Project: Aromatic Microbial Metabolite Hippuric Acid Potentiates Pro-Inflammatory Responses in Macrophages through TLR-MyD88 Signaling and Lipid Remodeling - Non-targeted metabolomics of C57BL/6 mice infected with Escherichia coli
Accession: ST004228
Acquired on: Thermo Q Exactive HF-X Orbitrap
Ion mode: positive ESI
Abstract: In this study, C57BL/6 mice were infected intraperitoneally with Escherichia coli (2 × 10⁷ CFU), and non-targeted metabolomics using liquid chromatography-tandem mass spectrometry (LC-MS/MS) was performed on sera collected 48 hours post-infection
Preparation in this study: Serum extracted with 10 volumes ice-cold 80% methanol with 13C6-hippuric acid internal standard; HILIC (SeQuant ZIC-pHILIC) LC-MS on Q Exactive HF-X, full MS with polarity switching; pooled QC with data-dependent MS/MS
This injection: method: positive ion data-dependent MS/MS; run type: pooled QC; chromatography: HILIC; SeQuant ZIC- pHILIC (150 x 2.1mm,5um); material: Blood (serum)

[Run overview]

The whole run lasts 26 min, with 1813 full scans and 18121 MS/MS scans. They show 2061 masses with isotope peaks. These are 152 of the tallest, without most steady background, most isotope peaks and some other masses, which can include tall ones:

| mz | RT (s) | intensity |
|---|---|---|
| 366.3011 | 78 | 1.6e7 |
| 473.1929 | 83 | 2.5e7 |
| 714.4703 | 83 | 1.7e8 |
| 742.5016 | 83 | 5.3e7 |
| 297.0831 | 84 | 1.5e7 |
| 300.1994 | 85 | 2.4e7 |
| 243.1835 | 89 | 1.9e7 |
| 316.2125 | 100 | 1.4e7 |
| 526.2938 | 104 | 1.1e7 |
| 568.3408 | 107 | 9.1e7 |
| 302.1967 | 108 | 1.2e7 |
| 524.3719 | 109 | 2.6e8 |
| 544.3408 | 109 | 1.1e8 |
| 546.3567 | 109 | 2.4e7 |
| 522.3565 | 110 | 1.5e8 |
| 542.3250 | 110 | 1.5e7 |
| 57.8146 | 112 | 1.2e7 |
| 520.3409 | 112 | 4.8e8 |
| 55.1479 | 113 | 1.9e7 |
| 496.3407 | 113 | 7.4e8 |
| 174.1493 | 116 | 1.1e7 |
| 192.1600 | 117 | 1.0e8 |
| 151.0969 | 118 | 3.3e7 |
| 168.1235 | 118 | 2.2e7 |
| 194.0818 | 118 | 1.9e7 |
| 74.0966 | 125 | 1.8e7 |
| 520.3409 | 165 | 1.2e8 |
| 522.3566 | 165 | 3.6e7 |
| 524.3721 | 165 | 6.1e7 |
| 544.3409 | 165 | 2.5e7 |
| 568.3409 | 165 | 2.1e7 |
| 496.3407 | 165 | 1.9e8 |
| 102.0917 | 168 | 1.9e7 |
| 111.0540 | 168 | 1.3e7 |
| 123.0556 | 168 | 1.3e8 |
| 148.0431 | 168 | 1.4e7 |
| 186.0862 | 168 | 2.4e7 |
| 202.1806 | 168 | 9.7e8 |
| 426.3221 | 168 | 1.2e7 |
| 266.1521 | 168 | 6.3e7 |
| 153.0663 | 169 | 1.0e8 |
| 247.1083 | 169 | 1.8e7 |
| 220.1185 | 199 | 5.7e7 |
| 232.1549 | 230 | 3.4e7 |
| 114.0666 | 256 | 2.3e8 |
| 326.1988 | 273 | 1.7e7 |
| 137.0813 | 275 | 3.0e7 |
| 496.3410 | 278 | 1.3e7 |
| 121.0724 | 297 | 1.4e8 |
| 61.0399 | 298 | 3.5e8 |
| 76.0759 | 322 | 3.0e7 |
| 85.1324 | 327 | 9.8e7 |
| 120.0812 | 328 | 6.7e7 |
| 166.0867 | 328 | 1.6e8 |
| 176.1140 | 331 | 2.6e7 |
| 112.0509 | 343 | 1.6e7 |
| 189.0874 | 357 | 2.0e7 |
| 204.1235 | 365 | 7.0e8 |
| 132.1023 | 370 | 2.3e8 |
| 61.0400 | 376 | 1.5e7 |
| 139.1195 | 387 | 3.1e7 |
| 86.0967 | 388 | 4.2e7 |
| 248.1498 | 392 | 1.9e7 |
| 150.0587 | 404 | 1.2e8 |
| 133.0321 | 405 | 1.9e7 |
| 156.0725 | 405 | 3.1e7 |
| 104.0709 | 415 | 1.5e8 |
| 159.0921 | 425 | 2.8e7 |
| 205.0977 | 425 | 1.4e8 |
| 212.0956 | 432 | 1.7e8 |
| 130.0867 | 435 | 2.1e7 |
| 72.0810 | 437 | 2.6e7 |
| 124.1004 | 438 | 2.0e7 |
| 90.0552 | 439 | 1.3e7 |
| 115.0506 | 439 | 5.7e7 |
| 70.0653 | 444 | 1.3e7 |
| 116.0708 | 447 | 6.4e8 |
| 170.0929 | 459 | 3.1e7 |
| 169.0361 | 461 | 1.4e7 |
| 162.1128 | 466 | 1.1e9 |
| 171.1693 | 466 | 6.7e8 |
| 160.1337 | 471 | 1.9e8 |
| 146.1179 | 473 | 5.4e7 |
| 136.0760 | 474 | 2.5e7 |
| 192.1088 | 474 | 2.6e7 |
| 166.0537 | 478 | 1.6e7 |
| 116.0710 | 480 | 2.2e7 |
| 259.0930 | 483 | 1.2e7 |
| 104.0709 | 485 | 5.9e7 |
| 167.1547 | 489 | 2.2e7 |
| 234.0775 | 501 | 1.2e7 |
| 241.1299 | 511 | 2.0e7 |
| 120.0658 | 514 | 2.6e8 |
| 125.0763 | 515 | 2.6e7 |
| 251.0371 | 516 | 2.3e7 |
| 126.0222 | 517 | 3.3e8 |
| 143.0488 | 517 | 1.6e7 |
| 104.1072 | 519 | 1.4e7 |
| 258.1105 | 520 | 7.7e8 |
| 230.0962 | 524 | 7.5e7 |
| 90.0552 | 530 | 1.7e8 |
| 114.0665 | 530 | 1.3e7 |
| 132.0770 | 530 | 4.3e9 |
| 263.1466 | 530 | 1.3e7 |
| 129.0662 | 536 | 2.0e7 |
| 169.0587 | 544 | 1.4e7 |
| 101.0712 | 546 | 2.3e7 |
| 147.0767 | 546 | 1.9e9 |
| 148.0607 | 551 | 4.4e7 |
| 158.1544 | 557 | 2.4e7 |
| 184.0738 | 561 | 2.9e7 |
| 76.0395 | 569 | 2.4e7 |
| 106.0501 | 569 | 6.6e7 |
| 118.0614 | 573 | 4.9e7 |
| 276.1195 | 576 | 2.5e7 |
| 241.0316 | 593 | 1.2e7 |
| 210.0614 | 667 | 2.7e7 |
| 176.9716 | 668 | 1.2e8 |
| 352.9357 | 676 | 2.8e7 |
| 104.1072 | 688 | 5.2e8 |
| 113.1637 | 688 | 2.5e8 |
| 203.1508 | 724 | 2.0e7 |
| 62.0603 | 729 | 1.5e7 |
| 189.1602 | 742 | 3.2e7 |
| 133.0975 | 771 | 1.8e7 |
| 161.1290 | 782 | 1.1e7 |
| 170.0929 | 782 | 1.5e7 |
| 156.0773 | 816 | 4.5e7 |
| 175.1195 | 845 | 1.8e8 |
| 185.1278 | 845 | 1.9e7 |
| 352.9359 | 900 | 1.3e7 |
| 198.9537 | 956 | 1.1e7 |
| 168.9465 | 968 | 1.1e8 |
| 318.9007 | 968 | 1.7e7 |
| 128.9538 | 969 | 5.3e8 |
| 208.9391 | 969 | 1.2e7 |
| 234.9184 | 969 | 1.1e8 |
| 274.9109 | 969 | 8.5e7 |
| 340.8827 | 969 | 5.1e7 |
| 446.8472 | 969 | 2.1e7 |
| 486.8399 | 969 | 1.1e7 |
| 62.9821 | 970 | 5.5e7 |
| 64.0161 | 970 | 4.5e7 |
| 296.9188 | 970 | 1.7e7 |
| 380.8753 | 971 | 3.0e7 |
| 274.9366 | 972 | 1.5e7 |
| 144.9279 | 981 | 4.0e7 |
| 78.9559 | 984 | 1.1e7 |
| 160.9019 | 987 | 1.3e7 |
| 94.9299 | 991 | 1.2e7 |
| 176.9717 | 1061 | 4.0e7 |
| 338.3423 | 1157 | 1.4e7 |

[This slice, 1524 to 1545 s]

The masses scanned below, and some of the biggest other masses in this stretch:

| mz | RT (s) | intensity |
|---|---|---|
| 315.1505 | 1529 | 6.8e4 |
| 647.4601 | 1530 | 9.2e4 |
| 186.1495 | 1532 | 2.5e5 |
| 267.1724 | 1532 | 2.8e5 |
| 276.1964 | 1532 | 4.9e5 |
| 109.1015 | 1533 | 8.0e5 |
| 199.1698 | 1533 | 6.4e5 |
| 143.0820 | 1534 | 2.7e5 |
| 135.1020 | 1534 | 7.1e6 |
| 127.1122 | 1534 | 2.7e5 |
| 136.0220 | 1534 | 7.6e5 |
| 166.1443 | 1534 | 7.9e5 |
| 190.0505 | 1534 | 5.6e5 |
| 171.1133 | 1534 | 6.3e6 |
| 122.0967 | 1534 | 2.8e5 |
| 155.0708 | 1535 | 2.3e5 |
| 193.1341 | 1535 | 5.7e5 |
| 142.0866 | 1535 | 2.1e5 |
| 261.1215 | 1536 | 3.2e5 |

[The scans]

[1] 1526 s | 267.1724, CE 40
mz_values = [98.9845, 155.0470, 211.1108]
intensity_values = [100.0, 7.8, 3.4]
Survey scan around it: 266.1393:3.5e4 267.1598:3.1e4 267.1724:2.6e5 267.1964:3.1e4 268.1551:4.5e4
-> Best structure, with high confidence: Tributyl phosphate, CCCCOP(=O)(OCCCC)OCCCC (C12H27O4P, [M+H]+).
Peak formulas, by exact mass:
- 155.0470: C4H12O4P+ (C8H16 lost)
- 98.9845: H4O4P+ (C12H24 lost)
Chance of each structure for C12H27O4P [M+H]+:
- Tributyl phosphate, CCCCOP(=O)(OCCCC)OCCCC: 91%
- none of these: 9%

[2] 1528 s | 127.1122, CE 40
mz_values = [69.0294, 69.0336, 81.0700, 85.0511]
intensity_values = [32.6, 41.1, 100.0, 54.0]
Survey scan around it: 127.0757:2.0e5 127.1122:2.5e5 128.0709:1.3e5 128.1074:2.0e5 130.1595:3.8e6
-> Composition C8H15O+; not identified further.
Peak formulas, by exact mass:
- 81.0700: C6H9+ (C2H6O lost)
- 69.0336: C4H5O+ (C4H10 lost)

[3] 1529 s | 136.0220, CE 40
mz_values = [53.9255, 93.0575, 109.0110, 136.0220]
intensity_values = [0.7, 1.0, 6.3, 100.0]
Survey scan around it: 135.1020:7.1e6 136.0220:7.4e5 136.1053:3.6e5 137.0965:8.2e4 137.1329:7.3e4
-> Composition C7H6NS+; not identified further.
Peak formulas, by exact mass:
- 136.0220: C7H6NS+ precursor
- 109.0110: C6H5S+ (HCN lost)

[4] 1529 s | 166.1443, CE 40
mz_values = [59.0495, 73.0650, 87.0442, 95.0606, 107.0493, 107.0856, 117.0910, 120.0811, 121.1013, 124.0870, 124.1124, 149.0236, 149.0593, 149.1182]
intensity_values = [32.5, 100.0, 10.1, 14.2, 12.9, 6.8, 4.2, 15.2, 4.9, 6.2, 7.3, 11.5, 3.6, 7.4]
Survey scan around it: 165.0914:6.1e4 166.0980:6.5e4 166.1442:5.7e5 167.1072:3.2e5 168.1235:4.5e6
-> Likely formula C7H16O3 ([M+NH4]+, ion C7H20NO3+). Likely class: Organooxygen compounds.
Peak formulas, by exact mass:
- 149.1182: C7H17O3+ (NH3 lost)
- 117.0910: C6H13O2+
- 87.0442: C4H7O2+
- 73.0650: C4H9O+
- 59.0495: C3H7O+
Chance of each structure for C7H16O3 [M+NH4]+:
- 1-(1-methoxypropan-2-yloxy)propan-2-ol, COCC(C)OCC(C)O: 14%
- 1-(2-methoxypropoxy)propan-2-ol, COC(C)COCC(C)O: 4%
- 2-(1-methoxypropan-2-yloxy)propan-1-ol, COCC(C)OC(C)CO: 4%
- 1-ethoxy-2-(2-methoxyethoxy)ethane, CCOCCOCCOC: 3%
- none of these: 75%

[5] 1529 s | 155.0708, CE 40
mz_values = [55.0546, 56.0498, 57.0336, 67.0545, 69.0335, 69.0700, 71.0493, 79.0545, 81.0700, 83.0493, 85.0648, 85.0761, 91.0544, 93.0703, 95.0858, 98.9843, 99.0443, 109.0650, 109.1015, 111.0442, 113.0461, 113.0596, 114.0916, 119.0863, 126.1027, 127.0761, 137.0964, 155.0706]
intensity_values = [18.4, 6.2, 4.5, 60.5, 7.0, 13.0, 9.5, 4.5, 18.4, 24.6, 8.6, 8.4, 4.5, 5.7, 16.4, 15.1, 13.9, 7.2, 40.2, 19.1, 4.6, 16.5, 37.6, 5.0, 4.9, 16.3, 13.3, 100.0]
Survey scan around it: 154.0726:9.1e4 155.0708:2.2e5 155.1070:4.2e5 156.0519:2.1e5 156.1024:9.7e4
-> Composition C8H11O3+; not identified further. May be an in-source fragment.
Peak formulas, by exact mass:
- 155.0706: C8H11O3+ precursor
- 127.0761: C7H11O2+ (CO lost)
- 113.0596: C6H9O2+ (C2H2O lost)
- 111.0442: C6H7O2+ (C2H4O lost)
- 109.0650: C7H9O+ (CH2O2 lost)
- 99.0443: C5H7O2+ (C3H4O lost)
- 93.0703: C7H9+ (CH2O3 lost)
- 91.0544: C7H7+ (CH2O2 + H2O lost)
- 85.0648: C5H9O+ (C3H2O2 lost)
- 83.0493: C5H7O+ (C3H4O2 lost)
- 81.0700: C6H9+ (C2H2O3 lost)
- 79.0545: C6H7+ (C2H4O3 lost)
- 71.0493: C4H7O+ (C4H4O2 lost)
- 69.0700: C5H9+ (C3H2O3 lost)
- 69.0335: C4H5O+ (C4H6O2 lost)
- 67.0545: C5H7+ (C3H4O3 lost)
- 57.0336: C3H5O+ (C5H6O2 lost)
- 55.0546: C4H7+ (C4H4O3 lost)

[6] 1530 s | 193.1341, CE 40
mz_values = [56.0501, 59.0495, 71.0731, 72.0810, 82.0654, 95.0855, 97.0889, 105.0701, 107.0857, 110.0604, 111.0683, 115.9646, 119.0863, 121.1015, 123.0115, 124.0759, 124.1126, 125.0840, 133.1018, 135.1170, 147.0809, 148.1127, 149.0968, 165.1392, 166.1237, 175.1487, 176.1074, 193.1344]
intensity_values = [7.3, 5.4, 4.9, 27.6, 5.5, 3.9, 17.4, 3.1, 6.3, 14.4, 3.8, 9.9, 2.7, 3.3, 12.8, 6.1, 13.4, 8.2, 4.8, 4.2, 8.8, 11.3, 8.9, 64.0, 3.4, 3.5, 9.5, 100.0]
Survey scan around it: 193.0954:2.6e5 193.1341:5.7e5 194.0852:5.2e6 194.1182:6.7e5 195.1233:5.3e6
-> Composition C11H17N2O+; not identified further.
Peak formulas, by exact mass:
- 193.1344: C11H17N2O+ precursor
- 176.1074: C11H14NO+ (NH3 lost)
- 166.1237: C10H16NO+ (HCN lost)
- 165.1392: C10H17N2+ (CO lost)
- 149.0968: C10H13O+ (CH4N2 lost)
- 148.1127: C10H14N+ (CH3NO lost)
- 147.0809: C10H11O+ (CH6N2 lost)
- 135.1170: C10H15+ (CH2N2O lost)
- 133.1018: C10H13+ (CH4N2O lost)
- 124.1126: C8H14N+ (C3H3NO lost)
- 124.0759: C7H10NO+ (C4H7N lost)
- 121.1015: C9H13+ (C2H4N2O lost)
- 119.0863: C9H11+ (C2H6N2O lost)
- 110.0604: C6H8NO+ (C5H9N lost)
- 107.0857: C8H11+ (C3H6N2O lost)
- 105.0701: C8H9+ (C3H8N2O lost)
- 95.0855: C7H11+ (C4H6N2O lost)
- 82.0654: C5H8N+ (C6H9NO lost)
- 72.0810: C4H10N+ (C7H7NO lost)
- 59.0495: C3H7O+ (C8H10N2 lost)
- 56.0501: C3H6N+ (C8H11NO lost)

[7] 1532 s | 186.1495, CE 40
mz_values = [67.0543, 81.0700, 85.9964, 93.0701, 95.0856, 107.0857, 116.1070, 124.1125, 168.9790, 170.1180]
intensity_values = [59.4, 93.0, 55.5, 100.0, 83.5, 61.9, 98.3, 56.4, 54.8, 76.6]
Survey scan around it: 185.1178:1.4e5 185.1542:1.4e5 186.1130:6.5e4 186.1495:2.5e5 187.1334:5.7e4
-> [M+H]+ of C10H19NO2; best candidate, uncertain: Atagabalin, CC1CC(CN)(CC(=O)O)CC1C.
Peak formulas, by exact mass:
- 170.1180: C9H16NO2+ (CH4 lost)
- 124.1125: C8H14N+ (C2H6O2 lost)
- 116.1070: C6H14NO+ (C4H6O lost)
- 107.0857: C8H11+
- 95.0856: C7H11+ (C3H9NO2 lost)
- 93.0701: C7H9+
- 81.0700: C6H9+ (C4H11NO2 lost)
- 67.0543: C5H7+ (C5H13NO2 lost)
Chance of each structure for C10H19NO2 [M+H]+:
- Atagabalin, CC1CC(CN)(CC(=O)O)CC1C: 65%
- none of these: 35%

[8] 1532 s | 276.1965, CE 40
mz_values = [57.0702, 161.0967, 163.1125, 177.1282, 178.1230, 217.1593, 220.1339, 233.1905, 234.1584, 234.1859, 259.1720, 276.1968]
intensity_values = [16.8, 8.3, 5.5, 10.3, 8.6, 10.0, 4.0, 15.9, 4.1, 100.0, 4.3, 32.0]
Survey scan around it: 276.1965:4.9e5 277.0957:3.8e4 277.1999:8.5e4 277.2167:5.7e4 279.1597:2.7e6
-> Composition C17H26NO2+; not identified further.
Peak formulas, by exact mass:
- 276.1968: C17H26NO2+ precursor
- 234.1859: C15H24NO+ (C2H2O lost)
- 233.1905: C16H25O+ (HNCO lost)
- 220.1339: C13H18NO2+ (C4H8 lost)
- 217.1593: C15H21O+ (C2H5NO lost)
- 178.1230: C11H16NO+ (C6H10O lost)
- 177.1282: C12H17O+ (C5H9NO lost)
- 163.1125: C11H15O+ (C6H11NO lost)
- 161.0967: C11H13O+ (C6H13NO lost)
- 57.0702: C4H9+
Chance of each structure for C17H25NO2 [M+H]+:
- CC(C)(C)c1cc(C2CC(=O)N2)cc(C(C)(C)C)c1O (in silico): 10%
- 3-(3,5-ditert-butyl-2-hydroxyphenyl)prop-2-enamide, CC(C)(C)c1cc(C=CC(N)=O)c(O)c(C(C)(C)C)c1: 3%
- none of these: 87%

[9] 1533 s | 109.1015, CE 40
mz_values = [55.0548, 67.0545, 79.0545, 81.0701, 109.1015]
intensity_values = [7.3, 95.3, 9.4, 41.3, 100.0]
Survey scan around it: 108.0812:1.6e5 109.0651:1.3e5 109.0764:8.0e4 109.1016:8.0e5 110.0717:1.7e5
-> Composition C8H13+; not identified further.
Peak formulas, by exact mass:
- 109.1015: C8H13+ precursor
- 81.0701: C6H9+ (C2H4 lost)
- 79.0545: C6H7+ (C2H6 lost)
- 67.0545: C5H7+ (C3H6 lost)
- 55.0548: C4H7+ (C4H6 lost)

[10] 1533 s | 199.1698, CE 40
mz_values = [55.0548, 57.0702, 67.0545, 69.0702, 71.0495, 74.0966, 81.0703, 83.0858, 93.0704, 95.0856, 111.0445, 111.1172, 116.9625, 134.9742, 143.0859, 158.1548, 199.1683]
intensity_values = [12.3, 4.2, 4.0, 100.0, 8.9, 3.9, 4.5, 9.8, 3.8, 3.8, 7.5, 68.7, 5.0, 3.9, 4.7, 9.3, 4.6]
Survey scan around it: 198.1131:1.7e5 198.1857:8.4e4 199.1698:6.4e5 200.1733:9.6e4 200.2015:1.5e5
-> Composition C12H23O2+; not identified further.
Peak formulas, by exact mass:
- 199.1683: C12H23O2+ precursor
- 111.1172: C8H15+ (C4H8O2 lost)
- 83.0858: C6H11+ (C6H12O2 lost)
- 81.0703: C6H9+ (C6H14O2 lost)
- 71.0495: C4H7O+ (C8H16O lost)
- 69.0702: C5H9+ (C7H14O2 lost)
- 67.0545: C5H7+ (C7H16O2 lost)
- 57.0702: C4H9+ (C8H14O2 lost)
- 55.0548: C4H7+ (C8H16O2 lost)

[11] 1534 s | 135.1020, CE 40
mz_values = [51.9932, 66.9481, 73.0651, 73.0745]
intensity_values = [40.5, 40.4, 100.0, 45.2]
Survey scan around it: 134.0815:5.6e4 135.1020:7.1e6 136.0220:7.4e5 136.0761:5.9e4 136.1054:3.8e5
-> Likely formula C6H14O3 ([M+H]+, ion C6H15O3+).

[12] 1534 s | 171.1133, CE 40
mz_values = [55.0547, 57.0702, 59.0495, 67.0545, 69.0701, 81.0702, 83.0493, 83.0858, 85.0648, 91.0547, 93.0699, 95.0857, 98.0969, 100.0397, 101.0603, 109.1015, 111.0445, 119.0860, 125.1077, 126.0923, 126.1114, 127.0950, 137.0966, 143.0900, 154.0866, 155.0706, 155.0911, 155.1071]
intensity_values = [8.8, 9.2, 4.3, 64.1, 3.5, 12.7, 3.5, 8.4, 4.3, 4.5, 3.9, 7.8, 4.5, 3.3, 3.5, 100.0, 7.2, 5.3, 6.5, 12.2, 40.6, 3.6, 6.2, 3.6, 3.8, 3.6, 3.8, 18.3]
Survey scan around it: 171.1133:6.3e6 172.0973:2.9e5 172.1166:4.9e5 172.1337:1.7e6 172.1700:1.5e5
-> Composition C8H15N2O2+; not identified further.

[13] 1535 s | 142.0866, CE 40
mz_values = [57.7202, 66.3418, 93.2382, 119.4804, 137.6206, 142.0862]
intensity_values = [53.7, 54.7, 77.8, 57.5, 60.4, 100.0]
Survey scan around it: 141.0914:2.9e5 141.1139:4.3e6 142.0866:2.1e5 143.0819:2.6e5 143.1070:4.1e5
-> Composition C7H12NO2+; not identified further. This ion alone may not settle the call. Some main peaks are unassigned, so the spectrum may be mixed. The spectrum may be mixed.

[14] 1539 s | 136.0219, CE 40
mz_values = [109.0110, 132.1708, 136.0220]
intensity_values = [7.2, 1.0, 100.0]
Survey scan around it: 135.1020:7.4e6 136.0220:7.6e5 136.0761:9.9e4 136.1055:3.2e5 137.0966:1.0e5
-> Composition C7H6NS+; not identified further. This scan alone may not settle the call.
Peak formulas, by exact mass:
- 136.0220: C7H6NS+ precursor
- 109.0110: C6H5S+ (HCN lost)

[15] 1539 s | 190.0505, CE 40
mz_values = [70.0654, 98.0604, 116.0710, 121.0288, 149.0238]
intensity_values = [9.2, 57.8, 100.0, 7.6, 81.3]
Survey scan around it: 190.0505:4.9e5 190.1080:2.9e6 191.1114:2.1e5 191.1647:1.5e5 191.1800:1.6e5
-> Ion formula probably C10H8NO3+. The spectrum may be mixed.

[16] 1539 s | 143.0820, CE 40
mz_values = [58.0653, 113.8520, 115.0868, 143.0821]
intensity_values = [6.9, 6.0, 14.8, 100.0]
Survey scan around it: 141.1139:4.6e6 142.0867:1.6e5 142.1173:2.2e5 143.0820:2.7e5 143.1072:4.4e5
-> Likely formula C6H10N2O2 ([M+H]+, ion C6H11N2O2+). Likely class: Carboxylic acids and derivatives. The spectrum may be mixed.
Peak formulas, by exact mass:
- 143.0821: C6H11N2O2+ precursor
- 115.0868: C5H11N2O+ (CO lost)
- 58.0653: C3H8N+ (C3H3NO2 lost)
Chance of each structure for C6H10N2O2 [M+H]+:
- Cyclo(-Ala-Ala), CC1NC(=O)C(C)NC1=O: 37%
- 1,6-dimethylpiperazine-2,5-dione, CC1C(=O)NCC(=O)N1C: 8%
- none of these: 55%

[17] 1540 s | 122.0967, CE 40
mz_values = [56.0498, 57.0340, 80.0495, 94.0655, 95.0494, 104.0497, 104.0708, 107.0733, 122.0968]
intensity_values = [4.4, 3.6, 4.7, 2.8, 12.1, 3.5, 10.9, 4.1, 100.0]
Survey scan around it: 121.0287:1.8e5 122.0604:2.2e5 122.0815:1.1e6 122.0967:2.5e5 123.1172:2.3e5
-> Likely formula C8H11N ([M+H]+, ion C8H12N+). The spectrum may be mixed.

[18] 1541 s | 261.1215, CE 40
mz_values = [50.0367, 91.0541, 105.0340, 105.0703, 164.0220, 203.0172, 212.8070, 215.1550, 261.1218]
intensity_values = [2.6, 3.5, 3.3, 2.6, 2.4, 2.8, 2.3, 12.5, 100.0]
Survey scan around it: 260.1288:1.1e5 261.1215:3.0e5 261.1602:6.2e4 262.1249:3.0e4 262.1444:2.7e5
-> Ion formula probably C12H18N2NaO3+.

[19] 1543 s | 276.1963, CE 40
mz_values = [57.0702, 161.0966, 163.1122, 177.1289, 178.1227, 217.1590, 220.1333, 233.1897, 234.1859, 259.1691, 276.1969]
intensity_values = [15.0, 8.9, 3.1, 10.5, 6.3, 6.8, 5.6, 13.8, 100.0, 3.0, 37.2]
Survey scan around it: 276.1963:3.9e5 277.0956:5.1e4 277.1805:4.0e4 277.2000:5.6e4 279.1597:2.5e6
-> Composition C17H26NO2+; not identified further.
Peak formulas, by exact mass:
- 276.1969: C17H26NO2+ precursor
- 234.1859: C15H24NO+ (C2H2O lost)
- 233.1897: C16H25O+ (HNCO lost)
- 220.1333: C13H18NO2+ (C4H8 lost)
- 217.1590: C15H21O+ (C2H5NO lost)
- 178.1227: C11H16NO+ (C6H10O lost)
- 161.0966: C11H13O+ (C6H13NO lost)
- 57.0702: C4H9+
Chance of each structure for C17H25NO2 [M+H]+:
- CC(C)(C)c1cc(C2CC(=O)N2)cc(C(C)(C)C)c1O (in silico): 10%
- 3-(3,5-ditert-butyl-2-hydroxyphenyl)prop-2-enamide, CC(C)(C)c1cc(C=CC(N)=O)c(O)c(C(C)(C)C)c1: 3%
- none of these: 87%

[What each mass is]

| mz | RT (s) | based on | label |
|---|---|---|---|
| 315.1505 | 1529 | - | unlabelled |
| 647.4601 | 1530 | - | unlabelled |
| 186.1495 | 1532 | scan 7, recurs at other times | tentatively Atagabalin, C10H19NO2 [M+H]+ (perhaps background, or a peak's tail) |
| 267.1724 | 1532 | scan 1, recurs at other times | Tributyl phosphate, C12H27O4P [M+H]+, usually a lab contaminant (perhaps background, or a peak's tail) |
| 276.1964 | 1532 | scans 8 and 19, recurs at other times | C17H26NO2+ (perhaps background, or a peak's tail) |
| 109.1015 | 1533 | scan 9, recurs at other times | C8H13+ (perhaps background, or a peak's tail) |
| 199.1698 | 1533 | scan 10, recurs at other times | C12H23O2+ (perhaps background, or a peak's tail) |
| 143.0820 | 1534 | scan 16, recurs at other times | probably C6H10N2O2 [M+H]+ (the spectrum may be mixed) (perhaps background, or a peak's tail) |
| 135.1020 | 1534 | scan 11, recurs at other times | probably C6H14O3 [M+H]+ (perhaps background, or a peak's tail) |
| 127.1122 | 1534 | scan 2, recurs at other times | C8H15O+ (perhaps background, or a peak's tail) |
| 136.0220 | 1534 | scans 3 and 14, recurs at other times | C7H6NS+ (perhaps background, or a peak's tail) |
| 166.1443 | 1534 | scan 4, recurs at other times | probably C7H16O3 [M+NH4]+ (perhaps background, or a peak's tail) |
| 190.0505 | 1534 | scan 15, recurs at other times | tentatively C10H8NO3+ (the spectrum may be mixed) (perhaps background, or a peak's tail) |
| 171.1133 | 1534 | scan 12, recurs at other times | probably C8H15N2O2+ (perhaps background, or a peak's tail) |
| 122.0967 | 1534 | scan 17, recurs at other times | probably C8H11N [M+H]+ (the spectrum may be mixed) (perhaps background, or a peak's tail) |
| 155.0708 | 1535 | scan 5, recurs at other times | C8H11O3+ (perhaps background, or a peak's tail) |
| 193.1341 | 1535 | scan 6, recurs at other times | C11H17N2O+ (perhaps background, or a peak's tail) |
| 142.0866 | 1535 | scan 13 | probably C7H12NO2+ (the spectrum may be mixed) |
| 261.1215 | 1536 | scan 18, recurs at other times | tentatively C12H18N2NaO3+ (perhaps background, or a peak's tail) |